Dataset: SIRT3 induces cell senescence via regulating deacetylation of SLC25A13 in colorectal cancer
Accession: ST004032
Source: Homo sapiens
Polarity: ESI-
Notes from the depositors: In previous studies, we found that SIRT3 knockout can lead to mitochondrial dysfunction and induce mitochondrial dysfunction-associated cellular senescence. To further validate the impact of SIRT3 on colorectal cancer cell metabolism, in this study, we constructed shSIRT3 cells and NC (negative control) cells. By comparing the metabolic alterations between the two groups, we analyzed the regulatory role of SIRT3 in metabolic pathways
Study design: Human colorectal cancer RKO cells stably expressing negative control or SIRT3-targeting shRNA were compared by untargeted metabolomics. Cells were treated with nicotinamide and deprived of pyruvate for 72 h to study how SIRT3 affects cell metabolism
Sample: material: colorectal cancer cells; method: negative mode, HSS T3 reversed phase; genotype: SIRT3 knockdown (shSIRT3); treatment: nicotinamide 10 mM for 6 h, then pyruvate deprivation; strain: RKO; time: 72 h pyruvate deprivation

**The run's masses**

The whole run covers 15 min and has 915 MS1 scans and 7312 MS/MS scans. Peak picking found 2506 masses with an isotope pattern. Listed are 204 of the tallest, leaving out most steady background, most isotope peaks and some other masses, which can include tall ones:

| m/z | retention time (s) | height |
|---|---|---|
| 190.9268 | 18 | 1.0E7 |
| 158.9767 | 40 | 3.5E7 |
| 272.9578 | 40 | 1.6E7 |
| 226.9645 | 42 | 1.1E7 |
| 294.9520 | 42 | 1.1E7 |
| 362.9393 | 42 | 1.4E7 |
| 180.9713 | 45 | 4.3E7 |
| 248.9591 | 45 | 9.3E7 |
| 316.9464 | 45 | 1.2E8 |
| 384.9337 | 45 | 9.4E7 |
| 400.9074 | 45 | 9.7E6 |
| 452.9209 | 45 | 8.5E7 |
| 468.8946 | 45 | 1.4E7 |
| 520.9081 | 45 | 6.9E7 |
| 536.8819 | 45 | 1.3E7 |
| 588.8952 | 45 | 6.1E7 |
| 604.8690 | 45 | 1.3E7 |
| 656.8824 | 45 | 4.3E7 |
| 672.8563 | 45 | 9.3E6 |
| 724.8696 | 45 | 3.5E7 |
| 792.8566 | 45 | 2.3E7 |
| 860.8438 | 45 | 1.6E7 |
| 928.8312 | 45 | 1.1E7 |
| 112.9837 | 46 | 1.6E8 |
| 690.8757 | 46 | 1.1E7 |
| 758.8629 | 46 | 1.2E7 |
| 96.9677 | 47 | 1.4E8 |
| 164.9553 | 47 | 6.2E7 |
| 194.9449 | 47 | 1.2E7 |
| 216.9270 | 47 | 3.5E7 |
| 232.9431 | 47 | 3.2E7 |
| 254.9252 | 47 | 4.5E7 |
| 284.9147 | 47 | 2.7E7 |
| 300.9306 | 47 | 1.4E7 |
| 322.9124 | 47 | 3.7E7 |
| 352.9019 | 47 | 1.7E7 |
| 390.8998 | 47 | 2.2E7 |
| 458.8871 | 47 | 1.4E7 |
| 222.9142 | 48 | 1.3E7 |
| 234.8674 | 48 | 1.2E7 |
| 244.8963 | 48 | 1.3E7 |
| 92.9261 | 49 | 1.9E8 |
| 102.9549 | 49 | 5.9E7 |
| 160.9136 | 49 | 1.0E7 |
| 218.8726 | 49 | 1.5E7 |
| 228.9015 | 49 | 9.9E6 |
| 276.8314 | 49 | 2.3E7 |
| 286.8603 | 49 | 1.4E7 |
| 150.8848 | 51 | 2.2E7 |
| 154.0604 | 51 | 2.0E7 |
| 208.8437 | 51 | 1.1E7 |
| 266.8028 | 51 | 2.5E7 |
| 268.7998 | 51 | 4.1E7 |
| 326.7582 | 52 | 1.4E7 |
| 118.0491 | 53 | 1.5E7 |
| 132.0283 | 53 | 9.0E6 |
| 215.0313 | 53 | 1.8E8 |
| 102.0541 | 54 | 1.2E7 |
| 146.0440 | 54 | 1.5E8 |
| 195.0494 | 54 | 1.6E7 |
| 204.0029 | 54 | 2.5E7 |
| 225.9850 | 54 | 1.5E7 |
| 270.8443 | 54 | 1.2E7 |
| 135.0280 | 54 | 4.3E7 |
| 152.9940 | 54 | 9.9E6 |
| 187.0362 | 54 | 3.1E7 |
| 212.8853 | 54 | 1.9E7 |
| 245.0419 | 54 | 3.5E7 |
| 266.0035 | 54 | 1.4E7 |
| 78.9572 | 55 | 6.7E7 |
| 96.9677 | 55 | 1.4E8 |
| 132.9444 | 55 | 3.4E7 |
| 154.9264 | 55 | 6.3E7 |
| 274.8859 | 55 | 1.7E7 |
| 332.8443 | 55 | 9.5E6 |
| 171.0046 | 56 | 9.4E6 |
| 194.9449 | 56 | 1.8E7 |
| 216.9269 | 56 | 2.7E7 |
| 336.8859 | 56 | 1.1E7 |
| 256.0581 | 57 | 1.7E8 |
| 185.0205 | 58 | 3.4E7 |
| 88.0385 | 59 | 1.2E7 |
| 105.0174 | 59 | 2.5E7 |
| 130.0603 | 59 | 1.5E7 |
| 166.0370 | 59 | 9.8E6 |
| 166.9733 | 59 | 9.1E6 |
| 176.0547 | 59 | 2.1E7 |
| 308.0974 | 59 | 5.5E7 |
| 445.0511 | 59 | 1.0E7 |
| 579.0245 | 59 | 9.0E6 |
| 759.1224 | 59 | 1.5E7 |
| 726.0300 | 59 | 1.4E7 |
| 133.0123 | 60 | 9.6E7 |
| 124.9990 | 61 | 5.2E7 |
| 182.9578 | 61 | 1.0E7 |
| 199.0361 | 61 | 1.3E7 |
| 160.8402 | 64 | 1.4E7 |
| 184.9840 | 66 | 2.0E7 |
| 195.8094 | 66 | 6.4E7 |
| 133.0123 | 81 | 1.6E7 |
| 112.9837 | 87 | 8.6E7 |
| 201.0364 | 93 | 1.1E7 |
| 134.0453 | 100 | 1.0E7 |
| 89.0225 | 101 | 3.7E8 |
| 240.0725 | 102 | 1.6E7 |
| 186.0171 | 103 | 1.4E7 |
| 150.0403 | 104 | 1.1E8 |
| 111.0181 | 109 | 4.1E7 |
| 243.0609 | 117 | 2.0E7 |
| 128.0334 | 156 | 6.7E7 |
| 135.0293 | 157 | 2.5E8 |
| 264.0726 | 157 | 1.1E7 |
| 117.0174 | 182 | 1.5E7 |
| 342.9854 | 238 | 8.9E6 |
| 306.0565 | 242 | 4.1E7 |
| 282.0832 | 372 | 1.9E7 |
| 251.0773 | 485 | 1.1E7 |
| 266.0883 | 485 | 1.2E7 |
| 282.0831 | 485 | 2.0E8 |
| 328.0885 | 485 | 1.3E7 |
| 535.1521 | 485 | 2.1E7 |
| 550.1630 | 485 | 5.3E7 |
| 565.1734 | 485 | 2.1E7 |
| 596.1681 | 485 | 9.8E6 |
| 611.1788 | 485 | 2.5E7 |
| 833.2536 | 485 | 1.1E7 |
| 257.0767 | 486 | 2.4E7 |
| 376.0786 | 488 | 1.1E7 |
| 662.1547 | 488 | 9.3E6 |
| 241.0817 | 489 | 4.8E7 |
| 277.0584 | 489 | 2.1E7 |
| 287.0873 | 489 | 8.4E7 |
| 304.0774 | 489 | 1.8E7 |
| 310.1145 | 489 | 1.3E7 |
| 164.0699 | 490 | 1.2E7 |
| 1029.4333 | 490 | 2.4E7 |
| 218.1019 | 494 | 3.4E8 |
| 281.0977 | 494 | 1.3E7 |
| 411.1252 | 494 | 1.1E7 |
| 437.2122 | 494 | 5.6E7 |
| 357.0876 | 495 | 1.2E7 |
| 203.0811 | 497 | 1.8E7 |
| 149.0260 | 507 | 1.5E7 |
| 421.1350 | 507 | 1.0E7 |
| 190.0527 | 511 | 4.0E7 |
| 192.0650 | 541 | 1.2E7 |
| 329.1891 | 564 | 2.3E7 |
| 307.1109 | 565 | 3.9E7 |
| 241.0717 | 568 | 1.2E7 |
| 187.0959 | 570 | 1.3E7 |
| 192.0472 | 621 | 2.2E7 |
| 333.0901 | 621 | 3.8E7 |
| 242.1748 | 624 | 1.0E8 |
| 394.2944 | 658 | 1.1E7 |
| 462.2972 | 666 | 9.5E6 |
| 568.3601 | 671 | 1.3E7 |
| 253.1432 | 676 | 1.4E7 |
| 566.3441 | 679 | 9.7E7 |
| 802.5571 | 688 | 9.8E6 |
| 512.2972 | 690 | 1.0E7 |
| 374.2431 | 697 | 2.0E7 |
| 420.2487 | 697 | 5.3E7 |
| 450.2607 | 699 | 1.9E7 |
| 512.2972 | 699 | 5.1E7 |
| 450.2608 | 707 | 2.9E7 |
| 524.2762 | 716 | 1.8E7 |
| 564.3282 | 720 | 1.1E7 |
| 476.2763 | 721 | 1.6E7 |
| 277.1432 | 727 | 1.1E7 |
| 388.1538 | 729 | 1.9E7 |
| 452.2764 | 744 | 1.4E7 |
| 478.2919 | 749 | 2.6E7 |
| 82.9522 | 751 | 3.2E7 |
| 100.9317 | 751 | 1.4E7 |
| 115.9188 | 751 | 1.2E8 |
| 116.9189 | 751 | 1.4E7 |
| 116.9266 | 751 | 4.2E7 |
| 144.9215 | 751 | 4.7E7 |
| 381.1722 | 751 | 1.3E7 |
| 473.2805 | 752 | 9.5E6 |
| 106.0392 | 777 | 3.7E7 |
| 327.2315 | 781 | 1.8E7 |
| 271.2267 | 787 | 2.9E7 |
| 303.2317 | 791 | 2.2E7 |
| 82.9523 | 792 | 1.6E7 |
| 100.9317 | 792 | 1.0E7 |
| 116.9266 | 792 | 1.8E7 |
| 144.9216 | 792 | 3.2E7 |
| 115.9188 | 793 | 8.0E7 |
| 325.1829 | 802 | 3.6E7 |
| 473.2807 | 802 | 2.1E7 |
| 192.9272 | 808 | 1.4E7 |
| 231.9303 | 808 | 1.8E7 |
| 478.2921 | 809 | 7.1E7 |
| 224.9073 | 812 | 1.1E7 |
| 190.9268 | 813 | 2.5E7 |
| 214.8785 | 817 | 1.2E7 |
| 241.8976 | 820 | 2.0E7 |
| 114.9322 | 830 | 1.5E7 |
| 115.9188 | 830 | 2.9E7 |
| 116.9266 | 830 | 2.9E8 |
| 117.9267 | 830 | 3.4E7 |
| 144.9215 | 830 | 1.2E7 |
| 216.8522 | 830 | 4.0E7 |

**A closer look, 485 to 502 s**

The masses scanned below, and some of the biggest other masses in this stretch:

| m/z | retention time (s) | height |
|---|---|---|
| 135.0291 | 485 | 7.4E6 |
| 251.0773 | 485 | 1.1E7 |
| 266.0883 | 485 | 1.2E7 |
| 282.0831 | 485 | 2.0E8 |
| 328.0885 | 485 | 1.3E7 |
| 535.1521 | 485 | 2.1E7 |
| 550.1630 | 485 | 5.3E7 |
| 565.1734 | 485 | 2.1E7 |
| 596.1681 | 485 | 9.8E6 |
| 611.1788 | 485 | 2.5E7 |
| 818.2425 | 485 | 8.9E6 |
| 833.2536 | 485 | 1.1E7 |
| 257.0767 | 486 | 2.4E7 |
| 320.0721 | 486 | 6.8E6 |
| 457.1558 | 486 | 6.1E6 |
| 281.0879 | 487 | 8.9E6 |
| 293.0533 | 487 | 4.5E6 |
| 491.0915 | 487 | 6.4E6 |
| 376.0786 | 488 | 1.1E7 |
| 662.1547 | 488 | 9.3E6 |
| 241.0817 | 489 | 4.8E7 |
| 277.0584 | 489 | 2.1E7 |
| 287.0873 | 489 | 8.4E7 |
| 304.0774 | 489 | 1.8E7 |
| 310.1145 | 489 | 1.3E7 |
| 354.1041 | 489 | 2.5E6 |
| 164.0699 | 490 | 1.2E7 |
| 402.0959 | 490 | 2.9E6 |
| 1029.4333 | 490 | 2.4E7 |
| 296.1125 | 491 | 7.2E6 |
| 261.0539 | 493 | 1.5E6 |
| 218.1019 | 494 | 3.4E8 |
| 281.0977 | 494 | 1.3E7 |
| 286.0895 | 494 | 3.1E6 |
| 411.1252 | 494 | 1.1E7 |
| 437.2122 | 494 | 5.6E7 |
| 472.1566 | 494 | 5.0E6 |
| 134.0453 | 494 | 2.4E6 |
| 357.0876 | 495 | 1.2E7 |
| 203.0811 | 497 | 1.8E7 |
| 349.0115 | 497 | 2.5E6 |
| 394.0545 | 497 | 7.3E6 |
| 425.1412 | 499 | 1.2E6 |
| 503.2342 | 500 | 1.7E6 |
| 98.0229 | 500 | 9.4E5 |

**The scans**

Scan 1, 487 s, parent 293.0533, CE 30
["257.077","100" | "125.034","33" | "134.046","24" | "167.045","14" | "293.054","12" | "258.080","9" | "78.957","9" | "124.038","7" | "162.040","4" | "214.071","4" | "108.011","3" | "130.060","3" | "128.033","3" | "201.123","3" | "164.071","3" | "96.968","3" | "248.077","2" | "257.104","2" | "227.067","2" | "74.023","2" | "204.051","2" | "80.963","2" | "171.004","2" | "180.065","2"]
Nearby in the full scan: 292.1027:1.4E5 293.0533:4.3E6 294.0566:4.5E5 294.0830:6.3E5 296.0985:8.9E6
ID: Composition C10H14ClN2O6-; not identified further.
Annotated peaks: 293.054 C10H14ClN2O6- precursor; 257.077 C10H13N2O6-; 167.045 C7H7N2O3-; 134.046 C4H8NO4-

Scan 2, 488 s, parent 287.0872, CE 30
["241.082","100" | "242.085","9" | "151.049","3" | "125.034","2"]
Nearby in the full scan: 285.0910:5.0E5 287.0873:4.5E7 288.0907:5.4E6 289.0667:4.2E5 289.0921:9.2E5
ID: Composition C11H15N2O7-; not identified further.
Annotated peaks: 241.082 C10H13N2O5-

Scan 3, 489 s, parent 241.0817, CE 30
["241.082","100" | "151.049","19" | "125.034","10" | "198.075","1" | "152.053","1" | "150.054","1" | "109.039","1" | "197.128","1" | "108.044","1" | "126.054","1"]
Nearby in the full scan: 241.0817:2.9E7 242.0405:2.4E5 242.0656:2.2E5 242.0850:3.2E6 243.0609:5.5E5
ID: Comes out with scan 2, and together they fit one molecule, C10H14N2O5, as [M+HCOO]- there and [M-H]- here. That would make the ion C10H13N2O5-.
Annotated peaks: 241.082 C10H13N2O5- precursor; 198.075 C9H12NO4-; 151.049 C7H7N2O2-

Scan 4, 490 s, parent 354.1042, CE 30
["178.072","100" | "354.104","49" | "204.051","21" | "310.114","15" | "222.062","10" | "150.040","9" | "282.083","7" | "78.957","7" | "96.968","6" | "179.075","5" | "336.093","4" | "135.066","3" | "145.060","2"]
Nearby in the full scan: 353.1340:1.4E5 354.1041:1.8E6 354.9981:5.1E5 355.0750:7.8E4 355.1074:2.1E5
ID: Likely formula C13H17N5O7 ([M-H]-, ion C13H16N5O7-). Likely class: Purine nucleosides.
Annotated peaks: 354.104 C13H16N5O7- precursor; 336.093 C13H14N5O6-; 310.114 C12H16N5O5-; 282.083 C10H12N5O5-; 222.062 C8H8N5O3-; 204.051 C8H6N5O2-; 178.072 C7H8N5O-
Chance of each structure for C13H17N5O7 [M-H]-: CC(Nc1nc(O)c2ncn(C3OC(CO)C(O)C3O)c2n1)C(=O)O 0.17; CC(C(=O)O)C12N=CN(C3OC(CO)C(O)C3O)C1=NC(=N)NC2=O 0.03; something else 0.80

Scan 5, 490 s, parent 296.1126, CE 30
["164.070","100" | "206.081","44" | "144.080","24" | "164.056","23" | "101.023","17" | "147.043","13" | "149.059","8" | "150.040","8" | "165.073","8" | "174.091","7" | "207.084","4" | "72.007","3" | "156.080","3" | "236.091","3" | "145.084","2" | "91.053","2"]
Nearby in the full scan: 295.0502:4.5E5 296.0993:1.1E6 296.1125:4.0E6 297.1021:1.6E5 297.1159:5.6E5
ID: Ion formula probably C14H18NO6-. This spectrum alone may not be enough to confirm it.

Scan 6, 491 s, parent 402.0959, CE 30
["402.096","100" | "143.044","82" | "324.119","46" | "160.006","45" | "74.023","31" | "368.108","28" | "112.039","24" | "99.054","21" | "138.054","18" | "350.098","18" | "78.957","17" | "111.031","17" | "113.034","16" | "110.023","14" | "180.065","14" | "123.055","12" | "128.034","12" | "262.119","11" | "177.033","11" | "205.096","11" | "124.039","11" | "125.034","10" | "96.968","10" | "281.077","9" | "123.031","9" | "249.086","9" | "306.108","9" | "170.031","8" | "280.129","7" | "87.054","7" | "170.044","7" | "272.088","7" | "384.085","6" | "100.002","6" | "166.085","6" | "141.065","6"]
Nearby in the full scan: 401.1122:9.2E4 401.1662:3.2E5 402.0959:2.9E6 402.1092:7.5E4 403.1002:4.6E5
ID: Likely formula C15H21N3O8S ([M-H]-, ion C15H20N3O8S-). Likely class: Carboxylic acids and derivatives.
Annotated peaks: 402.096 C15H20N3O8S- precursor; 384.085 C15H18N3O7S-; 368.108 C15H18N3O8-; 350.098 C15H16N3O7-; 324.119 C14H18N3O6-; 306.108 C14H16N3O5-; 280.129 C13H18N3O4-; 272.088 C10H14N3O6-; 262.119 C13H16N3O3-; 249.086 C12H13N2O4-; 205.096 C11H13N2O2-; 180.065 C9H10NO3-; 170.044 C7H8NO4-; 160.006 C5H6NO3S-; 143.044 C5H7N2O3-; 128.034 C5H6NO3-; 123.055 C6H7N2O-; 113.034 C4H5N2O2-; 111.031 C5H5NO2-•

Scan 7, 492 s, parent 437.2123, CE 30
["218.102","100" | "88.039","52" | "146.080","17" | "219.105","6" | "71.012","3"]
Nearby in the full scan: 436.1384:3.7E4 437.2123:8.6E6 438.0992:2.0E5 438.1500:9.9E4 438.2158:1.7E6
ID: Composition C18H33N2O10-; not identified further. Likely class: Organooxygen compounds.
Annotated peaks: 218.102 C9H16NO5-; 146.080 C6H12NO3-

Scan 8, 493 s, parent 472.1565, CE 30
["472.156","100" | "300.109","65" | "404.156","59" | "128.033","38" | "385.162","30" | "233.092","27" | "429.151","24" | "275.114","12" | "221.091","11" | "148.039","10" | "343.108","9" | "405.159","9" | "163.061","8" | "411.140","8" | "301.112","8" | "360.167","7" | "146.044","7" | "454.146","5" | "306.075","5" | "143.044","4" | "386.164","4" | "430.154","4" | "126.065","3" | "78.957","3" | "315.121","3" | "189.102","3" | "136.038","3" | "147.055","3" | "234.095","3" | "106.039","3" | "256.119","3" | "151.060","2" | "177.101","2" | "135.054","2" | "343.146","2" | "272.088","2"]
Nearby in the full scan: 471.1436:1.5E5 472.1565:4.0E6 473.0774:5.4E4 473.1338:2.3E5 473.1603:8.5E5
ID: Likely formula C20H23N7O7 ([M-H]-, ion C20H22N7O7-).
Annotated peaks: 472.156 C20H22N7O7- precursor; 454.146 C20H20N7O6-; 429.151 C19H21N6O6-; 411.140 C19H19N6O5-; 404.156 C18H22N5O6-; 385.162 C18H21N6O4-; 300.109 C14H14N5O3-; 275.114 C13H15N4O3-; 233.092 C12H13N2O3-; 221.091 C11H13N2O3-; 189.102 C11H13N2O-; 148.039 C8H6NO2-; 147.055 C8H7N2O-; 143.044 C5H7N2O3-
Chance of each structure for C20H23N7O7 [M-H]-: N=c1nc(O)c2c([nH]1)N=CC(CNc1ccc(C(=O)NC(CCC(=O)O)C(=O)O)cc1)N2CO 0.14; CN1C(=O)c2nc(N)nc(=O)n2CC1CNc1ccc(C(=O)NC(CCC(=O)O)C(=O)O)cc1 0.07; Nc1nc(O)c2c(n1)NC(CNc1ccc(C(=O)NC(CCC(=O)O)C(=O)O)cc1)CN2C=O 0.04; something else 0.75

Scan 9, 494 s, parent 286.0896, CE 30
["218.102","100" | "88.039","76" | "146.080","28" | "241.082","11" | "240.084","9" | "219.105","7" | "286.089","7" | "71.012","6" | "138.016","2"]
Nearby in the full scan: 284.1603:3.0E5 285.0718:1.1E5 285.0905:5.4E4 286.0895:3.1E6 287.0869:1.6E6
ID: Composition C10H17NNaO7-; not identified further. This ion alone may not settle the call.
Annotated peaks: 286.089 C10H17NNaO7- precursor; 240.084 C9H15NNaO5-; 218.102 C9H16NO5-; 146.080 C6H12NO3-

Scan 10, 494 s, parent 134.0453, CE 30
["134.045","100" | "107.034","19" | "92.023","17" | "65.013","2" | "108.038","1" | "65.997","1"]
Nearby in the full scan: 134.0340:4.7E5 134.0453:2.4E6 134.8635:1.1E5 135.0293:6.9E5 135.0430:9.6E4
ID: Composition C4H8NO4-; not identified further. May be an in-source fragment.
Annotated peaks: 134.045 C4H8NO4- precursor; 107.034 C3H7O4-

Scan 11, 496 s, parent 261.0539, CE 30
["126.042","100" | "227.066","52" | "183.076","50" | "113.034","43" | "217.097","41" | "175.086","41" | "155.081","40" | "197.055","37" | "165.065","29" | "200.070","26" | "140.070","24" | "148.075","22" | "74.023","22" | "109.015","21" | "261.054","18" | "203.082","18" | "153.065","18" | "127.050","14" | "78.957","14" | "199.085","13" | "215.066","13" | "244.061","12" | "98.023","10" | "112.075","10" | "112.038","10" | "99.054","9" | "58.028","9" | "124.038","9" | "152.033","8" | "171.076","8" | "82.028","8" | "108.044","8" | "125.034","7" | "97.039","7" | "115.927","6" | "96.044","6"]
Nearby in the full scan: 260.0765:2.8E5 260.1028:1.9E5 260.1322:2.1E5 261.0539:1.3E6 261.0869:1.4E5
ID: Composition C9H13N2O5S-; not identified further. This scan alone may not settle the call.

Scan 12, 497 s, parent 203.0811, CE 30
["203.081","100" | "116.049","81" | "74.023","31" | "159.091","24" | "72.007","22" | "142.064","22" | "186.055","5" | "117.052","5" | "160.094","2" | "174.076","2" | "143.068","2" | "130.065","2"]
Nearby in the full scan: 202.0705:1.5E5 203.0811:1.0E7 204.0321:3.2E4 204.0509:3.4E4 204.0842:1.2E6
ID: Composition C11H11N2O2-; not identified further. This scan alone may not settle the call.

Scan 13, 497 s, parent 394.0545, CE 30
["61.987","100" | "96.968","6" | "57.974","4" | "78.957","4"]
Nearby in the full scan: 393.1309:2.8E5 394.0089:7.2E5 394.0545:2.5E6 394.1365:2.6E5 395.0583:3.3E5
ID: Reads as inorganic or metal-containing ion.

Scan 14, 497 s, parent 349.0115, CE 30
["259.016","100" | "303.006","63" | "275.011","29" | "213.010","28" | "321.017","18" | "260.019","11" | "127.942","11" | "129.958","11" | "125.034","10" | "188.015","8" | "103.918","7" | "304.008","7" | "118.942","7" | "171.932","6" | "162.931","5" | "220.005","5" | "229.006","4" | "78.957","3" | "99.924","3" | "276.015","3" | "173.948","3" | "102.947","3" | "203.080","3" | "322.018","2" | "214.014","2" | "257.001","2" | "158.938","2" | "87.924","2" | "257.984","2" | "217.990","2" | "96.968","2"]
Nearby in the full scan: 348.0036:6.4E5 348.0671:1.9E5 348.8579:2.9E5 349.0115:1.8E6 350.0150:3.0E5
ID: Precursor loses CO to 321.017, CH2O2 to 303.006, C2H2O3 to 275.011. No confident formula. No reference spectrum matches.

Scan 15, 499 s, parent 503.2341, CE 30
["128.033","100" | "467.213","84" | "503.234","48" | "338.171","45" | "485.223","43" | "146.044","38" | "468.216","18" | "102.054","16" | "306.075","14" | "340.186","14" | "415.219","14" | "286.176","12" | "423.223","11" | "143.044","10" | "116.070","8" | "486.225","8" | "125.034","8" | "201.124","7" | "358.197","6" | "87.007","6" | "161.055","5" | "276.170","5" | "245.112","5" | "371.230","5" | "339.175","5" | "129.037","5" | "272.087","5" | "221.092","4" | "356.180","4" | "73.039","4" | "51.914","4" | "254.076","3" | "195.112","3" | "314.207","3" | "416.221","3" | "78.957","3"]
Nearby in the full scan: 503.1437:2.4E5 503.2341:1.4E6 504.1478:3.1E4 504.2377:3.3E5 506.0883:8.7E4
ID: Precursor loses H2O to 485.223, 2 H2O to 467.213. No confident formula. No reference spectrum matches.

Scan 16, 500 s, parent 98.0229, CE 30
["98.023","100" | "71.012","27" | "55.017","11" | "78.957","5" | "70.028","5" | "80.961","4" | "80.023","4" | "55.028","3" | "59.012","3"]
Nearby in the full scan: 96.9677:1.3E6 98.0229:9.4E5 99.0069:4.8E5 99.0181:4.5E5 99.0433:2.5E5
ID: Precursor loses HCN to 71.012, CO to 70.028, HNCO to 55.017. No confident formula. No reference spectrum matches.

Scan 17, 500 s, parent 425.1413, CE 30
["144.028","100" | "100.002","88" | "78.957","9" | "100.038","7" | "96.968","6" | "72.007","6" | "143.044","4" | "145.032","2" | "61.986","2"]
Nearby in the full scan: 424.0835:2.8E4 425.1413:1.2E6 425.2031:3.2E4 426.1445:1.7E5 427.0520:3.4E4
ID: No confident formula. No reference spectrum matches.

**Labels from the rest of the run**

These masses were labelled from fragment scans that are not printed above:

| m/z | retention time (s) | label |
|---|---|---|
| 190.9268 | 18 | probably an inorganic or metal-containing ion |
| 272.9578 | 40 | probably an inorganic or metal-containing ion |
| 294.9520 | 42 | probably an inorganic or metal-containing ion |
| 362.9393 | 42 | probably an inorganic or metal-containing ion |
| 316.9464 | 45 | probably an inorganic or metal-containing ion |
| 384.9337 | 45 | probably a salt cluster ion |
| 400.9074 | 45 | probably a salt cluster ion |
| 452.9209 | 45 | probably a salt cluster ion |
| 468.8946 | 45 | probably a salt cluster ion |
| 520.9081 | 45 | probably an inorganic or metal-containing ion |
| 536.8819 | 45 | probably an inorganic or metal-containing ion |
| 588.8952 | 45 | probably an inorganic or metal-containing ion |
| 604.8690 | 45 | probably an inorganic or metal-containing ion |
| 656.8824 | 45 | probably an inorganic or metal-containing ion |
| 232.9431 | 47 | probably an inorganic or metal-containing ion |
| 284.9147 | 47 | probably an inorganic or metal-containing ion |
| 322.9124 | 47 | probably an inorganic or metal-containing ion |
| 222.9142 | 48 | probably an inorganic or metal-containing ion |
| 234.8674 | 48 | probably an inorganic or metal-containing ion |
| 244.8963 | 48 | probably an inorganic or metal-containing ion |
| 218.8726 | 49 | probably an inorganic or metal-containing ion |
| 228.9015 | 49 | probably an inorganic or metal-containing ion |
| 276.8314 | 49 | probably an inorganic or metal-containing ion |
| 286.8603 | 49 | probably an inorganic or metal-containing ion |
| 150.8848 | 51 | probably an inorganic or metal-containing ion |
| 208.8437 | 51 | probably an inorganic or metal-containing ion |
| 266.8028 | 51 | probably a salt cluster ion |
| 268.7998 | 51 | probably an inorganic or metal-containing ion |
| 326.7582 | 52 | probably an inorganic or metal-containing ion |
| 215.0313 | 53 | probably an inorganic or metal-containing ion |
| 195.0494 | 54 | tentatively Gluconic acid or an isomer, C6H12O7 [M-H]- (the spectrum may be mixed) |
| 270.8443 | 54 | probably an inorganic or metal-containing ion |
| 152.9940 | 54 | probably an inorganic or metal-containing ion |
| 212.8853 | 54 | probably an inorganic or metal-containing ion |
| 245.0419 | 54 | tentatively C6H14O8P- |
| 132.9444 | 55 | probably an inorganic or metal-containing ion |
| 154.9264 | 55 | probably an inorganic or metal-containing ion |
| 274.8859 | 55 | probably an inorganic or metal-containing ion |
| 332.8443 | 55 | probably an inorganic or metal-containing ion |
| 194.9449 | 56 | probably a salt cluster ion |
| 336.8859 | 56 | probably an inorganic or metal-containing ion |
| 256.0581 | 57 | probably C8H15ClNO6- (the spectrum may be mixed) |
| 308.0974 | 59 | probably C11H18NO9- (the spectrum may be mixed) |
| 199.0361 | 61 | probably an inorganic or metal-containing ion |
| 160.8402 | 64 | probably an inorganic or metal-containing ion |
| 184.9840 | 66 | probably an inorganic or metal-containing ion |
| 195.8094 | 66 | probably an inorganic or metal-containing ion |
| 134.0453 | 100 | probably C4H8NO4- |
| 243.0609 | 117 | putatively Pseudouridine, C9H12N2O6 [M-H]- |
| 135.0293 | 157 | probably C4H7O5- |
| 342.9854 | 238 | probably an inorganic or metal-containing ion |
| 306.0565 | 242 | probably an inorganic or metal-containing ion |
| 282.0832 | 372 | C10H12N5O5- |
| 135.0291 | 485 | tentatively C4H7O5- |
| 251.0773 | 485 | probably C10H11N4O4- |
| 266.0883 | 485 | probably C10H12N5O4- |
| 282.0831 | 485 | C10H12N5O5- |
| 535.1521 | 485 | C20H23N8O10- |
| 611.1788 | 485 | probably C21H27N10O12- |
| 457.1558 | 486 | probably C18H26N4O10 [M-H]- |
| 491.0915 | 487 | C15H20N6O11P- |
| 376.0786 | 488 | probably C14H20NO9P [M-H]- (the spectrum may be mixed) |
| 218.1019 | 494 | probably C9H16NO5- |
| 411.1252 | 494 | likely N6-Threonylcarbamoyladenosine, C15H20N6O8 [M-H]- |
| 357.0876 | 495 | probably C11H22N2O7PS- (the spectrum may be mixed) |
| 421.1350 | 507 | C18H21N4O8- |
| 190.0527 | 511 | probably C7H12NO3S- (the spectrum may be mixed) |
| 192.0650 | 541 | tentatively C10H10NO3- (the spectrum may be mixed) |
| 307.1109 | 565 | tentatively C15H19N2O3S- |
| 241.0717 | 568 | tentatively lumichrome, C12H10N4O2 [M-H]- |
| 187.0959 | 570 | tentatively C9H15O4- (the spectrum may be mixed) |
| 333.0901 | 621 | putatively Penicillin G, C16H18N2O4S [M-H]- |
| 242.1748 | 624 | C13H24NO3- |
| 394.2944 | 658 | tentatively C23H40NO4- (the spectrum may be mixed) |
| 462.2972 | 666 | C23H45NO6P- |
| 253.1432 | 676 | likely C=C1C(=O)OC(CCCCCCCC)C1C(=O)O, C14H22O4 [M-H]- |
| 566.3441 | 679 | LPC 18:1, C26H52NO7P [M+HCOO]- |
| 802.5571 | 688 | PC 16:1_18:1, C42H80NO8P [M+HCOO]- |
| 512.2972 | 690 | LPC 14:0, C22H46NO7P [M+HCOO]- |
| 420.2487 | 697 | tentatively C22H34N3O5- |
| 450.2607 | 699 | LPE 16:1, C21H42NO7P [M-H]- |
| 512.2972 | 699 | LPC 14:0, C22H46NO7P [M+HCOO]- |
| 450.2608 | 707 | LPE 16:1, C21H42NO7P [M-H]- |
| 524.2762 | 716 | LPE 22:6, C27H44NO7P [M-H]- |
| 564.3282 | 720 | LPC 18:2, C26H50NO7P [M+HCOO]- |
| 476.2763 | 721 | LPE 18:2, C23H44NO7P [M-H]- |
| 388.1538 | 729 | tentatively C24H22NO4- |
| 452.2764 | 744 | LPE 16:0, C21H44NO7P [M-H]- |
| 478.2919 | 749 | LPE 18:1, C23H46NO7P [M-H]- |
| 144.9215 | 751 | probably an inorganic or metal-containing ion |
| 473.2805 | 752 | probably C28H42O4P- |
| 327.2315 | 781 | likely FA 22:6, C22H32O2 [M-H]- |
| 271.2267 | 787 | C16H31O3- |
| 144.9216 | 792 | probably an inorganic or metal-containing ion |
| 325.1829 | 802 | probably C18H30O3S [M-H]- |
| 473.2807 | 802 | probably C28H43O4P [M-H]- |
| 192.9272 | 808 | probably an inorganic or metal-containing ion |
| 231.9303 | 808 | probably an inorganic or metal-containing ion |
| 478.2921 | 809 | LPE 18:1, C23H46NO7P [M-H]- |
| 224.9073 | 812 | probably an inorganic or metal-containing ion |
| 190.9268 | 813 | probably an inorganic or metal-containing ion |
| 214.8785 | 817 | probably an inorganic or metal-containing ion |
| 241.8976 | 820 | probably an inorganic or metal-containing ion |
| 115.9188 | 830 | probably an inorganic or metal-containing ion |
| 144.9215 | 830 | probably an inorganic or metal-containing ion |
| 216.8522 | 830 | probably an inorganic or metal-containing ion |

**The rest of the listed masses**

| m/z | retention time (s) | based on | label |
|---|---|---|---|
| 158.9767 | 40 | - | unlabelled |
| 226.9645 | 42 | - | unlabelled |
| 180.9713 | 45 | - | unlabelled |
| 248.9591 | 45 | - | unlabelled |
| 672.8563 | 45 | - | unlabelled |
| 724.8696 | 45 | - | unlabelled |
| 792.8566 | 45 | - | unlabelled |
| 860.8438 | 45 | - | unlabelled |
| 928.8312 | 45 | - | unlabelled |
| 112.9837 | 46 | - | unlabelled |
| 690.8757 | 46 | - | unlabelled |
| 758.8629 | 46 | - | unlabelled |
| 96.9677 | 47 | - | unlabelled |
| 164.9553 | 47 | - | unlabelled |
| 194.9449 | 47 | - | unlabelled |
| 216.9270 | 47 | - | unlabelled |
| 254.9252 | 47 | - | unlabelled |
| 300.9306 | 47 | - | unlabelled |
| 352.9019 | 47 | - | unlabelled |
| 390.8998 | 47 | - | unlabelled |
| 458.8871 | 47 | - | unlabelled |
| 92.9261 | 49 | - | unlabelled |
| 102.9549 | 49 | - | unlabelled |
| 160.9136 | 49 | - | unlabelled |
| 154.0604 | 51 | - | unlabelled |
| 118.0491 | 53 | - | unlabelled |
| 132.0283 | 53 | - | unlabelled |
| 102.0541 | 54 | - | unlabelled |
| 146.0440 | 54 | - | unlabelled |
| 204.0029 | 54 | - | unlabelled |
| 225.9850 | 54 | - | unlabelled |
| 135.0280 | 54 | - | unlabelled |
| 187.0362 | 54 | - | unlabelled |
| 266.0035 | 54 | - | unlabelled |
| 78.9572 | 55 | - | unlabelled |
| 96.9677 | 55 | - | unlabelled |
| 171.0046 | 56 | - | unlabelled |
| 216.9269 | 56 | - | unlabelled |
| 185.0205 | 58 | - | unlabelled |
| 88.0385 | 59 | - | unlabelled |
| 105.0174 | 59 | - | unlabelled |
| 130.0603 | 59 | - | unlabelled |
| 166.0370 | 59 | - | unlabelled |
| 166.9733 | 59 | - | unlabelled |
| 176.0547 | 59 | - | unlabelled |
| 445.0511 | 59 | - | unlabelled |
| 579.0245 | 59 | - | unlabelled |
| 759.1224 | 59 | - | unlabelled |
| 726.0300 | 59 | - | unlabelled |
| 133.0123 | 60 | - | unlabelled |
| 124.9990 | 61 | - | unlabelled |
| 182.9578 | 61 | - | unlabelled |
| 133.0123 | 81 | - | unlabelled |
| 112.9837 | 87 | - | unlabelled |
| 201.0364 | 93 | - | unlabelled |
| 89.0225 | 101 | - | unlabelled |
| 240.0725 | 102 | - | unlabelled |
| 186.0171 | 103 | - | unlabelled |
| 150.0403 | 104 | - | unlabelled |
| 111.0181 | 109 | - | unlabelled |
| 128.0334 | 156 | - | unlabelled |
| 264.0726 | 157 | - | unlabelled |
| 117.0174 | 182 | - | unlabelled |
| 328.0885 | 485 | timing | probably [M+HCOO]- of the molecule that gives 282.0831 (C10H13N5O5) |
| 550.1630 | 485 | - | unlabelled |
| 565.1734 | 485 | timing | probably [2M-H]- of the molecule that gives 282.0831 (C10H13N5O5) |
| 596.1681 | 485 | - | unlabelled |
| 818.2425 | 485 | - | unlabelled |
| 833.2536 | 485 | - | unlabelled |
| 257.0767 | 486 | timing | probably [M-H]- of the molecule that gives 293.0533 (C10H14N2O6) |
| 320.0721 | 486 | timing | probably [M+NO3]- of the molecule that gives 293.0533 (C10H14N2O6) |
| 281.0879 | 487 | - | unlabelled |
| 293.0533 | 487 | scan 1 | C10H14ClN2O6-, which with 257.0767 and 320.0721 fits [M+Cl]- of C10H14N2O6 |
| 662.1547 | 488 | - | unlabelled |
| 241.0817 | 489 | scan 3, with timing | probably [M-H]- of the molecule that gives 287.0873 (C10H14N2O5) |
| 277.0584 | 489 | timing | probably [M+Cl]- of the molecule that gives 287.0873 (C10H14N2O5) |
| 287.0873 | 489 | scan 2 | C11H15N2O7-, which with 241.0817, 277.0584 and 304.0774 fits [M+HCOO]- of C10H14N2O5 |
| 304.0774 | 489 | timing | probably [M+NO3]- of the molecule that gives 287.0873 (C10H14N2O5) |
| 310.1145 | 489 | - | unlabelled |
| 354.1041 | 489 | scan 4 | probably C13H17N5O7 [M-H]- |
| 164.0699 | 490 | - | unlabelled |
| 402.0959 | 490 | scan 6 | probably C15H21N3O8S [M-H]- |
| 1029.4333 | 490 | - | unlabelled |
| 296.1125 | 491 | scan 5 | tentatively C14H18NO6- |
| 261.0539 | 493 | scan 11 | probably C9H13N2O5S- |
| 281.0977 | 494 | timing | probably [M+NO3]- of the molecule that gives 218.1019 (C9H17NO5) |
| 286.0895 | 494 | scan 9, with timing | probably [M-H+HCOONa]- of the molecule that gives 218.1019 (C9H17NO5) |
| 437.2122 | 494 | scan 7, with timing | probably [2M-H]- of the molecule that gives 218.1019 (C9H17NO5) |
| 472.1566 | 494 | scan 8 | probably C20H23N7O7 [M-H]- |
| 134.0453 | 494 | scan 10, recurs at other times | probably C4H8NO4- (perhaps background, or a peak's tail) |
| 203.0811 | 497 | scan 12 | probably C11H11N2O2- |
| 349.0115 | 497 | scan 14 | unlabelled |
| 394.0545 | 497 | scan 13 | probably an inorganic or metal-containing ion |
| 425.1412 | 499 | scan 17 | unlabelled |
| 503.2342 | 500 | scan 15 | unlabelled |
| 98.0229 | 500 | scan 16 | unlabelled |
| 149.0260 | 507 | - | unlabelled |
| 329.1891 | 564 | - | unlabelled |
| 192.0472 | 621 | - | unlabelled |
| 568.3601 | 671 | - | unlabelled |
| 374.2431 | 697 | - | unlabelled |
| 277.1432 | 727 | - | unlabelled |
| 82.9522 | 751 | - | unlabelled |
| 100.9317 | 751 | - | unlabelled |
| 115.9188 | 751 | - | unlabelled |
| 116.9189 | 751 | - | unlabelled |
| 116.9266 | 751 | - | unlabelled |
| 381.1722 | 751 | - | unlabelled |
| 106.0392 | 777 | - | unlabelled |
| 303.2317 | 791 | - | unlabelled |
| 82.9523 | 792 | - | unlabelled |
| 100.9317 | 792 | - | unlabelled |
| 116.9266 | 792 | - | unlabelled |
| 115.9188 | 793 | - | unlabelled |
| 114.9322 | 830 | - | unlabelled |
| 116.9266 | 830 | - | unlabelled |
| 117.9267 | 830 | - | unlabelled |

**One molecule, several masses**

- At 485 s, 3 masses probably come from one molecule, C10H13N5O5: 282.0831 [M-H]-, 328.0885 [M+HCOO]- and 565.1734 [2M-H]-.
- At 487 s, 3 masses probably come from one molecule, C10H14N2O6: 293.0533 [M+Cl]-, 257.0767 [M-H]- and 320.0721 [M+NO3]-.
- At 489 s, 4 masses probably come from one molecule, C10H14N2O5: 287.0873 [M+HCOO]-, 241.0817 [M-H]-, 277.0584 [M+Cl]- and 304.0774 [M+NO3]-.
- At 494 s, 4 masses probably come from one molecule, C9H17NO5: 218.1019 [M-H]-, 281.0977 [M+NO3]-, 286.0895 [M-H+HCOONa]- and 437.2122 [2M-H]-.